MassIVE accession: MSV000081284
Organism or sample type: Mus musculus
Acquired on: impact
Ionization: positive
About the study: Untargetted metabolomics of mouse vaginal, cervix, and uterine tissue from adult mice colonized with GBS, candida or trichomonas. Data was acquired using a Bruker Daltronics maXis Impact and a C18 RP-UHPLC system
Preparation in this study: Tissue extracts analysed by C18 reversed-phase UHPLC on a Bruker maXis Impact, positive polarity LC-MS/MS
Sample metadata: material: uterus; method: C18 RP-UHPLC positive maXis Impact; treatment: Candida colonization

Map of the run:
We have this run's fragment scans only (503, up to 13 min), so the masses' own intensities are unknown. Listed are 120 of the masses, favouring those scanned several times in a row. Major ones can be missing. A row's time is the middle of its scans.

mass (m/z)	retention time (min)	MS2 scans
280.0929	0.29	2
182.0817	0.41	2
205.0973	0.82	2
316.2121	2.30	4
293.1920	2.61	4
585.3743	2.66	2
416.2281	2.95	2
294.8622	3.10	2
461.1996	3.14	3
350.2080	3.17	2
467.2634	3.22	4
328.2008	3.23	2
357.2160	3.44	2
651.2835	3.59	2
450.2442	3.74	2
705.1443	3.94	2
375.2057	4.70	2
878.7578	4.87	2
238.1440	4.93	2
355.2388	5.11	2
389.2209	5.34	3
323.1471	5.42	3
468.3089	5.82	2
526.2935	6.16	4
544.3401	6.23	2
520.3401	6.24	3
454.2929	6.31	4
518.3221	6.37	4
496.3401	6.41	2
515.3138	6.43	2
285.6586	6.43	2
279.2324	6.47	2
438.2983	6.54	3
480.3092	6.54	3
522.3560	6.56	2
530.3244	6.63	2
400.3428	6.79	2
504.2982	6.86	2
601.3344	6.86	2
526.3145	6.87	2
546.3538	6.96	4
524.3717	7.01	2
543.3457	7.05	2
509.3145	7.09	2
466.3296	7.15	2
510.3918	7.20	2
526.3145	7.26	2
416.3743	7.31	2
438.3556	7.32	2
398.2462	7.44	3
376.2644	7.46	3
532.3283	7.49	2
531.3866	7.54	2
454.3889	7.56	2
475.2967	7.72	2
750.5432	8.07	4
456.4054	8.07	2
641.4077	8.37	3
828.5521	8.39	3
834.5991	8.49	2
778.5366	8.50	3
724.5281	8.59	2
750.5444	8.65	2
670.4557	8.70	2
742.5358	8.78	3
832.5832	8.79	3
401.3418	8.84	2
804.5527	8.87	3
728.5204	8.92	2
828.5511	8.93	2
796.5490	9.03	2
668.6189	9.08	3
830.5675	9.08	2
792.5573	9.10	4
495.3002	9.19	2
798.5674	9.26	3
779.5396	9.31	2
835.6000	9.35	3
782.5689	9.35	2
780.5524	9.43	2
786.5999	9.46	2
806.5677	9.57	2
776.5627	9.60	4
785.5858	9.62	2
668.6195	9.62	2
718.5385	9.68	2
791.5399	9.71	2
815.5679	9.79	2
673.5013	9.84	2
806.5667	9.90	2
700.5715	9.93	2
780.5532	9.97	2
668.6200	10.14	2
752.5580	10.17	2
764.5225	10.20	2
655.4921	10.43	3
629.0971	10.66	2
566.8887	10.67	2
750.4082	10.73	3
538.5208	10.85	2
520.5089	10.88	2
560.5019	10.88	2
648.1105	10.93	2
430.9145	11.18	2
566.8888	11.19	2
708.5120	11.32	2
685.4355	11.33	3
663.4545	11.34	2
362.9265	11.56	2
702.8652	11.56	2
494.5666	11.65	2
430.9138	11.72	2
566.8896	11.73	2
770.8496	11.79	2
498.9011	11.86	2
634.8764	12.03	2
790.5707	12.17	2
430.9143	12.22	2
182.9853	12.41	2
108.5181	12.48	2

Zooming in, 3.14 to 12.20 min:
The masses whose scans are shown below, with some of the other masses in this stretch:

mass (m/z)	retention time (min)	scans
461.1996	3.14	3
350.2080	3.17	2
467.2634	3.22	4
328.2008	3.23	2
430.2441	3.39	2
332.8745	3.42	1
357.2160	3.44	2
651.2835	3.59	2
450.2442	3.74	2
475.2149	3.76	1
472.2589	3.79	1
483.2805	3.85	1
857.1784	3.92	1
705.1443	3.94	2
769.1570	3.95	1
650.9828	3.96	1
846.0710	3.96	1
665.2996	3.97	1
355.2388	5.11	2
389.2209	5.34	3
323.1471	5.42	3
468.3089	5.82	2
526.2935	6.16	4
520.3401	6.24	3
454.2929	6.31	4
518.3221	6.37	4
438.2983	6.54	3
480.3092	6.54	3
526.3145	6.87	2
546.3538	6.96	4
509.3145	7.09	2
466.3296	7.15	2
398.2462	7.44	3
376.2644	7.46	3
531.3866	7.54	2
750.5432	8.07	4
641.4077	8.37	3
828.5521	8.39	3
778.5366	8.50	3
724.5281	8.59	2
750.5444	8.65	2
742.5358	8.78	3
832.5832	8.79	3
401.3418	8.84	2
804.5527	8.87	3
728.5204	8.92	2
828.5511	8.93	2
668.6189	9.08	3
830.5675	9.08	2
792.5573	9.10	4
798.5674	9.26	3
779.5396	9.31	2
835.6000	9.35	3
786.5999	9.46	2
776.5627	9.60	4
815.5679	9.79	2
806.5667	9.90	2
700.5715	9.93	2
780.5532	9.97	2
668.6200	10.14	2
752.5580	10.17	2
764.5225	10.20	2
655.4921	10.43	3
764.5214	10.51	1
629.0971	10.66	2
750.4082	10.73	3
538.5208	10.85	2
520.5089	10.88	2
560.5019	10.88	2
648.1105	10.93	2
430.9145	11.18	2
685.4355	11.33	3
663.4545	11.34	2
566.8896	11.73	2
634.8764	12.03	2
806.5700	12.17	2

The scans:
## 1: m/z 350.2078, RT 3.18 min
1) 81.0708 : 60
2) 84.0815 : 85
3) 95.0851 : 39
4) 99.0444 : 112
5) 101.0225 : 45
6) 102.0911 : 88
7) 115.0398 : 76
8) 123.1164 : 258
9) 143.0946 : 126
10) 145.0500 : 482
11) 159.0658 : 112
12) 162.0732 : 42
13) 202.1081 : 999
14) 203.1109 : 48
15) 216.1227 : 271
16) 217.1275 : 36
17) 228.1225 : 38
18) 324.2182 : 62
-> Ion C18H28N3O4+, likely [M+H]+ of C18H27N3O4; structure open. A better scan would help confirm this.
Ranked candidates for C18H27N3O4 [M+H]+:
  Leu-Ala-Phe, CC(C)CC(N)C(=O)NC(C)C(=O)NC(Cc1ccccc1)C(=O)O, p=0.06
  Phe-Ala-Ile, CCC(C)C(NC(=O)C(C)NC(=O)C(N)Cc1ccccc1)C(=O)O, p=0.06
  Phe-Ile-Ala, CCC(C)C(NC(=O)C(N)Cc1ccccc1)C(=O)NC(C)C(=O)O, p=0.04
  Ala-Phe-Leu, CC(C)CC(NC(=O)C(Cc1ccccc1)NC(=O)C(C)N)C(=O)O, p=0.04
  Phe-Leu-Ala, CC(C)CC(NC(=O)C(N)Cc1ccccc1)C(=O)NC(C)C(=O)O, p=0.04
  none of these, p=0.76
Peak formulas, by exact mass:
  81.0708 C6H9+
  84.0815 C5H10N+
  99.0444 C5H7O2+
  102.0911 C5H12NO+
  115.0398 C5H7O3+
  123.1164 C9H15+
  145.0500 C6H9O4+
  159.0658 C7H11O4+
  202.1081 C9H16NO4+
  216.1227 C10H18NO4+

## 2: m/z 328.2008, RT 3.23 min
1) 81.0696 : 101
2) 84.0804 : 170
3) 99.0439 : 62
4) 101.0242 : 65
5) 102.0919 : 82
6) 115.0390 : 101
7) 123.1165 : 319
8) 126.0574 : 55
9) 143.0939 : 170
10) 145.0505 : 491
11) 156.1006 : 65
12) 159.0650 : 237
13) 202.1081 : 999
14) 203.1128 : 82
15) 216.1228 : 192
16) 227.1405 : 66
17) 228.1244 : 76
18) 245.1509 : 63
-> By mass alone: 123.1165 C9H15+, 115.0390 C5H7O3+, 102.0919 C5H12NO+, 101.0242 C4H5O3+, 84.0804 C5H10N+, 81.0696 C6H9+. Commonly read as 84.0804 (lysine or pipecolate immonium), though other structures fit. No formula scored well. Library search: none.

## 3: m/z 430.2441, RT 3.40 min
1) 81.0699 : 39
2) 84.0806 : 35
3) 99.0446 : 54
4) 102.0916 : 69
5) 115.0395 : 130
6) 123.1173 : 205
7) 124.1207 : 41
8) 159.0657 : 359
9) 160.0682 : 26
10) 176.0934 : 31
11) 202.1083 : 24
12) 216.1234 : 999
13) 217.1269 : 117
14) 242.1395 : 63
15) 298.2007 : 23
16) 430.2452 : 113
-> Likely COC(=O)CCC(=O)OCCN1C(C)(C)CC(OC(=O)CCC(=O)OC)CC1(C)C (C21H35NO8, [M+H]+). Likely class: Carboxylic acids and derivatives.
Ranked candidates for C21H35NO8 [M+H]+:
  COC(=O)CCC(=O)OCCN1C(C)(C)CC(OC(=O)CCC(=O)OC)CC1(C)C, p=0.78
  none of these, p=0.22
Peak formulas, by exact mass:
  99.0446 C5H7O2+
  102.0916 C5H12NO+
  115.0395 C5H7O3+ (piece *C(=O)CCC(=O)OC)
  123.1173 C9H15+
  159.0657 C7H11O4+ (piece *CCOC(=O)CCC(=O)OC)
  216.1234 C10H18NO4+
  242.1395 C12H20NO4+
  430.2452 precursor

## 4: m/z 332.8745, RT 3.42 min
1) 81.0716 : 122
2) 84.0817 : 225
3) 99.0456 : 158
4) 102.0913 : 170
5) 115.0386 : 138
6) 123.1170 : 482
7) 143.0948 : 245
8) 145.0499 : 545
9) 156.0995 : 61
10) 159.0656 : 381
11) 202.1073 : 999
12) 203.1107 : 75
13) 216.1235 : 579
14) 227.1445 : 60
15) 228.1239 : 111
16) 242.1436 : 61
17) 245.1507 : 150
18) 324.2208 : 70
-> By mass alone: 123.1170 C9H15+, 115.0386 C5H7O3+, 84.0817 C5H10N+. Commonly read as 84.0817 (lysine or pipecolate immonium), though other structures fit. No formula scored well. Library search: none.

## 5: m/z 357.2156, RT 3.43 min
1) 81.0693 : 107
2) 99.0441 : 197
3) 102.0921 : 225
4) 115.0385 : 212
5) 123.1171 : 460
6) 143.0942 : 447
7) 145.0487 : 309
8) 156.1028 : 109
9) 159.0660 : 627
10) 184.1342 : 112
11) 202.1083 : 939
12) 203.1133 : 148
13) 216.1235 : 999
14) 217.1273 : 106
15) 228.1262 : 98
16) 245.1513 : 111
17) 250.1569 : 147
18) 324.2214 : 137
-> Likely magnesium adduct ion: MgC17H34N2O2Cl+.

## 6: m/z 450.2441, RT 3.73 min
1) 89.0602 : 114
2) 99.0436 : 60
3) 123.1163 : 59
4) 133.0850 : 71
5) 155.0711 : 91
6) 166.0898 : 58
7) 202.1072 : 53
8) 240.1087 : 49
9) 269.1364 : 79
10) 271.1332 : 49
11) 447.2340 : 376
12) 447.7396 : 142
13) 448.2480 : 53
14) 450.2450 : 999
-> By mass alone: 155.0711 C8H11O3+, 123.1163 C9H15+, 89.0602 C4H9O2+. Commonly read as 89.0602 (polyethylene glycol unit), though other structures fit. No formula scored well. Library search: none.

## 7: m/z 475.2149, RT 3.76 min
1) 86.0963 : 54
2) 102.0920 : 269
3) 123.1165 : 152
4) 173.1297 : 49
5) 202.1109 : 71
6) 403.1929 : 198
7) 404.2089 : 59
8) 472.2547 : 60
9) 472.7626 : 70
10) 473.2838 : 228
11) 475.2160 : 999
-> By mass alone: 123.1165 C9H15+, 102.0920 C5H12NO+, 86.0963 C5H12N+. Commonly read as 86.0963 (leucine or isoleucine immonium), though other structures fit. No formula scored well. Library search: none.

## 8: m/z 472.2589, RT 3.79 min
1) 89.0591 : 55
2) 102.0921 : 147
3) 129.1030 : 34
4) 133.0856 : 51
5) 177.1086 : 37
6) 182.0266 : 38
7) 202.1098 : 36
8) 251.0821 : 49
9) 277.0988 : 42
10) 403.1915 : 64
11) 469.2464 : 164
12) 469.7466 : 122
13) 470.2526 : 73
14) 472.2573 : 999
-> By mass alone: 129.1030 C6H13N2O+, 102.0921 C5H12NO+, 89.0591 C4H9O2+. Commonly read as 89.0591 (polyethylene glycol unit), though other structures fit. No formula scored well. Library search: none.

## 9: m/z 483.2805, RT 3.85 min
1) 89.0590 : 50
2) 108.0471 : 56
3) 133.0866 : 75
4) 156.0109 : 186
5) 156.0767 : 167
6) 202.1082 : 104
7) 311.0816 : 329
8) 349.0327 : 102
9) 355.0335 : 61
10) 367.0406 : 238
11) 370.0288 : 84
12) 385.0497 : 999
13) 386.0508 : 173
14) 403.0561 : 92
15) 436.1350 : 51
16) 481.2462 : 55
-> By mass alone: 156.0767 C6H10N3O2+, 133.0866 C6H13O3+. No formula scored well. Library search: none.

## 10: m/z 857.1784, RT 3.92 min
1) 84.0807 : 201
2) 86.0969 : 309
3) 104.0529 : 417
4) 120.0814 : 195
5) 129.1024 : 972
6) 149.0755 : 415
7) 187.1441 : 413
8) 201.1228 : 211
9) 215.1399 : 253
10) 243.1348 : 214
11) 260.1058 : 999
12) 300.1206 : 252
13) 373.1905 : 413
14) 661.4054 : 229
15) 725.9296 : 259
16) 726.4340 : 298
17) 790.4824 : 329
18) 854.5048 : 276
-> By mass alone: 120.0814 C8H10N+, 86.0969 C5H12N+, 84.0807 C5H10N+. Commonly read as 120.0814 (phenylalanine immonium), 86.0969 (leucine or isoleucine immonium), 84.0807 (lysine or pipecolate immonium), though other structures fit. No formula scored well. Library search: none.

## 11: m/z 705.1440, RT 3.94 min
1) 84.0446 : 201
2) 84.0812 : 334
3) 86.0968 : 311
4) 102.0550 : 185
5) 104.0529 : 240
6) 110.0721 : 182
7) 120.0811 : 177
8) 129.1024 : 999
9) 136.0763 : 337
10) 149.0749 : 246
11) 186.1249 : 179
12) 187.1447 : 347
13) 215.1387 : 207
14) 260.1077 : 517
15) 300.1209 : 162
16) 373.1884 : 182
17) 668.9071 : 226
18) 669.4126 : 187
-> By mass alone: 136.0763 C8H10NO+, 120.0811 C8H10N+, 102.0550 C4H8NO2+, 86.0968 C5H12N+, 84.0812 C5H10N+, 84.0446 C4H6NO+. Commonly read as 136.0763 (tyrosine immonium), 120.0811 (phenylalanine immonium), 86.0968 (leucine or isoleucine immonium), though other structures fit. No formula scored well. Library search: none.

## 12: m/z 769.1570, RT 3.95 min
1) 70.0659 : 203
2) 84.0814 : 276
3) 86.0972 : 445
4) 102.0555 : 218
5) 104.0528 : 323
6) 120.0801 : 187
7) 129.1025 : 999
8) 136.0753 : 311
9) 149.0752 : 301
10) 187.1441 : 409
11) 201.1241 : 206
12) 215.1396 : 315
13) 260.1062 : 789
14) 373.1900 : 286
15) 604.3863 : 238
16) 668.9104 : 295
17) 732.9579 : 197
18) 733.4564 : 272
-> By mass alone: 129.1025 C6H13N2O+, 102.0555 C4H8NO2+, 86.0972 C5H12N+, 84.0814 C5H10N+, 70.0659 C4H8N+. Commonly read as 86.0972 (leucine or isoleucine immonium), 84.0814 (lysine or pipecolate immonium), 70.0659 (proline immonium), though other structures fit. No formula scored well. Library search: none.

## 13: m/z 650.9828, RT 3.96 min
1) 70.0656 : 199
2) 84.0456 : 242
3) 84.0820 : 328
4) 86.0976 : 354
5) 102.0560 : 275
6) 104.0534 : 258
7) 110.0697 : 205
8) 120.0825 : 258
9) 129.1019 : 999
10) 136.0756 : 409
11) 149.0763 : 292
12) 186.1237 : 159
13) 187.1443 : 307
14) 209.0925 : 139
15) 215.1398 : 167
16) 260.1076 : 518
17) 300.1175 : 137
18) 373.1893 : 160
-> By mass alone: 102.0560 C4H8NO2+, 70.0656 C4H8N+. Commonly read as 70.0656 (proline immonium), though other structures fit. No formula scored well. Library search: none.

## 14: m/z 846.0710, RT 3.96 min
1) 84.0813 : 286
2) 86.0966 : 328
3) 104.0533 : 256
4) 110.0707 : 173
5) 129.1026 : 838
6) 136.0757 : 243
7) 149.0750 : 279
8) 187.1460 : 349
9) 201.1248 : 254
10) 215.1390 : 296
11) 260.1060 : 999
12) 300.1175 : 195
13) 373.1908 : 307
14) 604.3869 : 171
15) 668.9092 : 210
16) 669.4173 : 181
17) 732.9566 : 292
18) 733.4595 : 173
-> By mass alone: 129.1026 C6H13N2O+, 110.0707 C5H8N3+, 86.0966 C5H12N+, 84.0813 C5H10N+. Commonly read as 110.0707 (histidine immonium), 86.0966 (leucine or isoleucine immonium), 84.0813 (lysine or pipecolate immonium), though other structures fit. No formula scored well. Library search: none.

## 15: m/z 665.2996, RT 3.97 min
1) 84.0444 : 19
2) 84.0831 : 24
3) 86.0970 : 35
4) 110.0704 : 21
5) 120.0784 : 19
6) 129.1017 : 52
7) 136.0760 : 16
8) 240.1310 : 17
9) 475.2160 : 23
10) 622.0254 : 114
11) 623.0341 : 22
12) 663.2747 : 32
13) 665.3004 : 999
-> By mass alone: 86.0970 C5H12N+, 84.0444 C4H6NO+. Commonly read as 86.0970 (leucine or isoleucine immonium), 84.0444 (glutamate or glutamine fragment), though other structures fit. No formula scored well. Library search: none.

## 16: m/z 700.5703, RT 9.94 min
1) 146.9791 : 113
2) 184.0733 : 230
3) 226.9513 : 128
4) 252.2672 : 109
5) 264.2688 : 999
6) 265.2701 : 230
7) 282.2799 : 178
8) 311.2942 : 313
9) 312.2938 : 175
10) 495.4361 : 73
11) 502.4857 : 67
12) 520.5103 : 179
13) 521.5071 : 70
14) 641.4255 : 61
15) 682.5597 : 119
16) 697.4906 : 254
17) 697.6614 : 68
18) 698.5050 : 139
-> [M+H]+ of HexCer 18:1;O2/16:0, C40H77NO8 (rule-based lipid annotation).
Peak formulas, by exact mass:
  264.2688 C18H34N+
  282.2799 C18H36NO+
  311.2942 C20H39O2+
  502.4857 C30H64NO4+
  520.5103 C34H66NO2+
  521.5071 C38H65+
  682.5597 C40H76NO7+ (H2O lost)

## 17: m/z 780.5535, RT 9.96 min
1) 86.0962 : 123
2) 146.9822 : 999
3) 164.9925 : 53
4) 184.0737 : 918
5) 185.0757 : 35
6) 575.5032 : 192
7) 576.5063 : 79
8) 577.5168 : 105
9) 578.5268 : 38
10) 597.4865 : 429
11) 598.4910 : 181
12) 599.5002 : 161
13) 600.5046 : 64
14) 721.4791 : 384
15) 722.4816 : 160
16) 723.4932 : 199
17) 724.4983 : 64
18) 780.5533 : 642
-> Composition C42H80NNaO8P+; not identified further. Likely class: Glycerophospholipids.
Peak formulas, by exact mass:
  86.0962 C5H12N+
  146.9822 C2H5NaO4P+
  164.9925 C2H7NaO5P+
  577.5168 C35H70NaO4+
  599.5002 C37H68NaO4+
  721.4791 C39H71NaO8P+ (C3H9N lost)
  723.4932 C39H73NaO8P+ (C3H7N lost)
  780.5533 precursor

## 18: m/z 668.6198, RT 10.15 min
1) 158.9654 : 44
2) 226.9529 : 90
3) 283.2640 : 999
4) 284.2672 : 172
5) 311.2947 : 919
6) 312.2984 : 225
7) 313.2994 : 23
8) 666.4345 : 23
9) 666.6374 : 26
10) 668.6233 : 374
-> Best ion formula, uncertain: C41H82NO5+.
Peak formulas, by exact mass:
  283.2640 C18H35O2+
  311.2947 C20H39O2+
  668.6233 precursor

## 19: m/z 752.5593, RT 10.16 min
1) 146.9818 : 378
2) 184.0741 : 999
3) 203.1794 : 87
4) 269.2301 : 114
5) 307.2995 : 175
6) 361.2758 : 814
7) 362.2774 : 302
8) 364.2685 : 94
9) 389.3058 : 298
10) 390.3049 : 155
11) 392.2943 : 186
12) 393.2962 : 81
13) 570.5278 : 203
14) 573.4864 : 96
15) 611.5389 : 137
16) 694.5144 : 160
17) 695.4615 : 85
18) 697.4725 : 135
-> Composition C43H79NO7P+; not identified further. Likely class: Glycerophospholipids.
Peak formulas, by exact mass:
  203.1794 C15H23+
  307.2995 C21H39O+
  361.2758 C23H37O3+
  389.3058 C25H41O3+
  570.5278 C38H68NO2+
  573.4864 C37H65O4+
  611.5389 C41H71O3+

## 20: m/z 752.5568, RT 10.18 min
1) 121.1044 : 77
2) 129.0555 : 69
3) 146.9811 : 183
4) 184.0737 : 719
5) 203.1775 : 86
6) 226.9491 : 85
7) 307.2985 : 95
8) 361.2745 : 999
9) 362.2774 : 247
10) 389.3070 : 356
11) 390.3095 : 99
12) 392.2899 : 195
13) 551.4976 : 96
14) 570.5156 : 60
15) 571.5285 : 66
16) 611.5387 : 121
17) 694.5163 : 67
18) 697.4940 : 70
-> Composition C43H79NO7P+; not identified further. Likely class: Glycerophospholipids.
Peak formulas, by exact mass:
  129.0555 C6H9O3+
  361.2745 C23H37O3+
  389.3070 C25H41O3+
  611.5387 C41H71O3+
  694.5163 C40H73NO6P+ (C3H6O lost)

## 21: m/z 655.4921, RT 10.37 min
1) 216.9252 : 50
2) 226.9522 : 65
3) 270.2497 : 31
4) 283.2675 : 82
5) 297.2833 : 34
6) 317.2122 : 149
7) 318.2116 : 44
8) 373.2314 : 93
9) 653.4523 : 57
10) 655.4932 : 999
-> Best ion formula, uncertain: C39H68NaO6+. A better scan would help confirm this.

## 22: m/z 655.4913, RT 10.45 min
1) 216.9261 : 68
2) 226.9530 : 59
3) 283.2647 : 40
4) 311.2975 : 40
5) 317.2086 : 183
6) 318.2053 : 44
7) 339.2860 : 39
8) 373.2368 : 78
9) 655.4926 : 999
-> Best ion formula, uncertain: C39H68NaO6+.
Peak formulas, by exact mass:
  283.2647 C18H35O2+
  317.2086 C18H30NaO3+
  339.2860 C19H40NaO3+
  655.4926 precursor

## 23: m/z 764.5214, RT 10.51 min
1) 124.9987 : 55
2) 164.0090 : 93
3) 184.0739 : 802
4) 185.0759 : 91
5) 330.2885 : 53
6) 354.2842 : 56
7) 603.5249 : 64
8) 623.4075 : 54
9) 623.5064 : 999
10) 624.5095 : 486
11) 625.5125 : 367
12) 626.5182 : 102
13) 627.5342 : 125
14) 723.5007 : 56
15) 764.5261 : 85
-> Composition C43H75NO8P+; not identified further. Likely class: Glycerophospholipids.
Peak formulas, by exact mass:
  623.4075 C35H60O7P+
  623.5064 C41H67O4+
  627.5342 C41H71O4+
  723.5007 C41H72O8P+ (C2H3N lost)
  764.5261 precursor

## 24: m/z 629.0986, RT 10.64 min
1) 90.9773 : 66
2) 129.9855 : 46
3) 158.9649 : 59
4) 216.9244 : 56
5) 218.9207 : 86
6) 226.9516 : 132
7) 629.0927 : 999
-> Likely inorganic or metal-containing ion.

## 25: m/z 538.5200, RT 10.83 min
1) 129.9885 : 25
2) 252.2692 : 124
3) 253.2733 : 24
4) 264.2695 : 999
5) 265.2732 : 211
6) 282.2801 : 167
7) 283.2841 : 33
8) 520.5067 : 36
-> ceramide; Cer 18:1;O2/16:0; C34H67NO3; [M+H]+.
Peak formulas, by exact mass:
  252.2692 C17H34N+
  264.2695 C18H34N+
  282.2801 C18H36NO+

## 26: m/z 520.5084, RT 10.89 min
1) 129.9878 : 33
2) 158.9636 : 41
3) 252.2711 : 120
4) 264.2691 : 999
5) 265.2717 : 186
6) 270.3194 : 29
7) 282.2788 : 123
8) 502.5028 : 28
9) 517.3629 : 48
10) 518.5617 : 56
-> Comes out with scan 25, and together they fit one molecule, C34H67NO3, as [M+H]+ there and [M+H-H2O]+ here. [M+H-H2O]+ of Cer 18:1;O2/16:0, C34H67NO3 (rule-based lipid annotation). Double-bond positions are not determined.
Peak formulas, by exact mass:
  264.2691 C18H34N+
  282.2788 C18H36NO+

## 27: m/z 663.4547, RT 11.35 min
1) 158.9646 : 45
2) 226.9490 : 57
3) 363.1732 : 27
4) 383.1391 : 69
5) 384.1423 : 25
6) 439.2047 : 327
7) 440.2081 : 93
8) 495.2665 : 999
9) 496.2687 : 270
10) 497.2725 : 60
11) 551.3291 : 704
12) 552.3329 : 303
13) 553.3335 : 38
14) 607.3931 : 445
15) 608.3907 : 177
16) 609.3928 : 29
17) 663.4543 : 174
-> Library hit: Tris(2,4-di-tert-butylphenyl)phosphate; C42H63O4P; [M+H]+; C(C)(C)(C)c1ccc(OP(=O)(Oc2ccc(C(C)(C)C)cc2C(C)(C)C)Oc2ccc(C(C)(C)C)cc2C(C)(C)C)c(C(C)(C)C)c1. (Organic acids and derivatives > Organic phosphoric acids and derivatives).
Peak formulas, by exact mass:
  439.2047 C26H32O4P+
  495.2665 C30H40O4P+
  551.3291 C34H48O4P+
  607.3931 C38H56O4P+ (C4H8 lost)

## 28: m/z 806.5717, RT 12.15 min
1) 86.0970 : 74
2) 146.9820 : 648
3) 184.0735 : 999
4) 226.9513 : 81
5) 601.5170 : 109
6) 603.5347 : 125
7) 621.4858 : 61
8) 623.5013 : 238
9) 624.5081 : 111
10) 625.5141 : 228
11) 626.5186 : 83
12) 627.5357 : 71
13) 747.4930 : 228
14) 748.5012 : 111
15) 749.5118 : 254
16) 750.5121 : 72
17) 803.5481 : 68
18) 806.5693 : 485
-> Ion C46H81NO8P+, likely [M+H]+ of C46H80NO8P; structure open. Likely class: Glycerophospholipids.
Peak formulas, by exact mass:
  86.0970 C5H12N+
  603.5347 C39H71O4+
  621.4858 C34H70O7P+
  623.5013 C34H72O7P+
  627.5357 C41H71O4+
  749.5118 C43H74O8P+ (C3H7N lost)
  750.5121 C42H73NO8P+ (C4H8 lost)
  806.5693 precursor

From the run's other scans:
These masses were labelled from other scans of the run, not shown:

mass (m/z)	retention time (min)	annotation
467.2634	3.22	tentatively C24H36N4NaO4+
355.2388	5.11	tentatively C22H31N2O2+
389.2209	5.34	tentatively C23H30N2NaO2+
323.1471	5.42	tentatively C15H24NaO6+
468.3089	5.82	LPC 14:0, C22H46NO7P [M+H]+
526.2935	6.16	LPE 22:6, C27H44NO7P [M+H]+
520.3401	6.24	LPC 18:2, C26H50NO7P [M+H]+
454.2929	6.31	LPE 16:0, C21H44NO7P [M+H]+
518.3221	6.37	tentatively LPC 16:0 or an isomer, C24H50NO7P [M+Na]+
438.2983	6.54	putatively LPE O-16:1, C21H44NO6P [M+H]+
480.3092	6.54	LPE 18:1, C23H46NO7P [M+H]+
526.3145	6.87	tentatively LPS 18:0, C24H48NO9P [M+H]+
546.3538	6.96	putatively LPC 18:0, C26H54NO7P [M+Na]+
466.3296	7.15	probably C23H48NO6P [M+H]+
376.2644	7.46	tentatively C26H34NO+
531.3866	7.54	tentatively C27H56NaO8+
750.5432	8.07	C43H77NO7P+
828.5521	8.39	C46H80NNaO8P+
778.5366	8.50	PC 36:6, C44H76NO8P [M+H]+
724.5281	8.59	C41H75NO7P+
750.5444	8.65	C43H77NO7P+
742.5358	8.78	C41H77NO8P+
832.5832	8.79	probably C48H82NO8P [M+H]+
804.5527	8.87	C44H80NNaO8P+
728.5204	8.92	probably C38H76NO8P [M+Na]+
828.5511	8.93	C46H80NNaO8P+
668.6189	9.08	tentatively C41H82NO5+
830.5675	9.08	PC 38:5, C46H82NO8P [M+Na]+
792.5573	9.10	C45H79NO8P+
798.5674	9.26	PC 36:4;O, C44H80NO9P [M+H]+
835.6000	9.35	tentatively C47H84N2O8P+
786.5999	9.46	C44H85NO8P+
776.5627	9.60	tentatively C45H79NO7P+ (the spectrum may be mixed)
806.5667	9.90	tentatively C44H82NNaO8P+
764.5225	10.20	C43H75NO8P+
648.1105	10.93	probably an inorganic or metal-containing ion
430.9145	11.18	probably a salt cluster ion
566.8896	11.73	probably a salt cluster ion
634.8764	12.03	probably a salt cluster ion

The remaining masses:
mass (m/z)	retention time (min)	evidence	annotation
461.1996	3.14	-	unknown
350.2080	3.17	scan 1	probably C18H27N3O4 [M+H]+
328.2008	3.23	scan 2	unknown
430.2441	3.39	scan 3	likely COC(=O)CCC(=O)OCCN1C(C)(C)CC(OC(=O)CCC(=O)OC)CC1(C)C, C21H35NO8 [M+H]+, usually a lab contaminant
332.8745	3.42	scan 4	unknown
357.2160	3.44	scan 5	probably a magnesium adduct ion
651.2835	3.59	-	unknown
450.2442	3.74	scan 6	unknown
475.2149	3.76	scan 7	unknown
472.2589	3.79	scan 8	unknown
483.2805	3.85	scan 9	unknown
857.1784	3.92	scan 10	unknown
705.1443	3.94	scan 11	unknown
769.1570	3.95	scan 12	unknown
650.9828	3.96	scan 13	unknown
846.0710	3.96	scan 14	unknown
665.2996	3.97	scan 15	unknown
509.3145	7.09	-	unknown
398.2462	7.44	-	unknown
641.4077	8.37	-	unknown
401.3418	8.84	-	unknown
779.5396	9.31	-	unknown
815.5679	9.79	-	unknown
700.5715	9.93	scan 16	HexCer 18:1;O2/16:0, C40H77NO8 [M+H]+
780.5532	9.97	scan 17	C42H80NNaO8P+
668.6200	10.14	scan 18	tentatively C41H82NO5+
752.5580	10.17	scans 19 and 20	C43H79NO7P+
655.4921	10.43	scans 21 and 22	tentatively C39H68NaO6+
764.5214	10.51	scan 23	C43H75NO8P+
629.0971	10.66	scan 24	probably an inorganic or metal-containing ion
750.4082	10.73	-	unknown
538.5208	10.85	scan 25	Cer 18:1;O2/16:0, C34H67NO3 [M+H]+
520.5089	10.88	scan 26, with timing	probably [M+H-H2O]+ of the molecule that gives 538.5208 (Cer 18:1;O2/16:0)
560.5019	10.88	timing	probably [M+Na]+ of the molecule that gives 538.5208 (Cer 18:1;O2/16:0)
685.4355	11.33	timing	probably [M+Na]+ of the molecule that gives 663.4545 (putatively Tris(2,4-di-tert-butylphenyl)phosphate), usually a lab contaminant
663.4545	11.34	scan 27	putatively Tris(2,4-di-tert-butylphenyl)phosphate, C42H63O4P [M+H]+, usually a lab contaminant
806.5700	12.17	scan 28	probably C46H80NO8P [M+H]+

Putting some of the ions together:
- At 10.85 min, 3 masses probably come from one molecule, Cer 18:1;O2/16:0 (C34H67NO3): 538.5208 [M+H]+, 560.5019 [M+Na]+ and 520.5089 [M+H-H2O]+.
- At 11.34 min, 2 masses probably come from one molecule, putatively Tris(2,4-di-tert-butylphenyl)phosphate (C42H63O4P), usually a lab contaminant: 663.4545 [M+H]+ and 685.4355 [M+Na]+.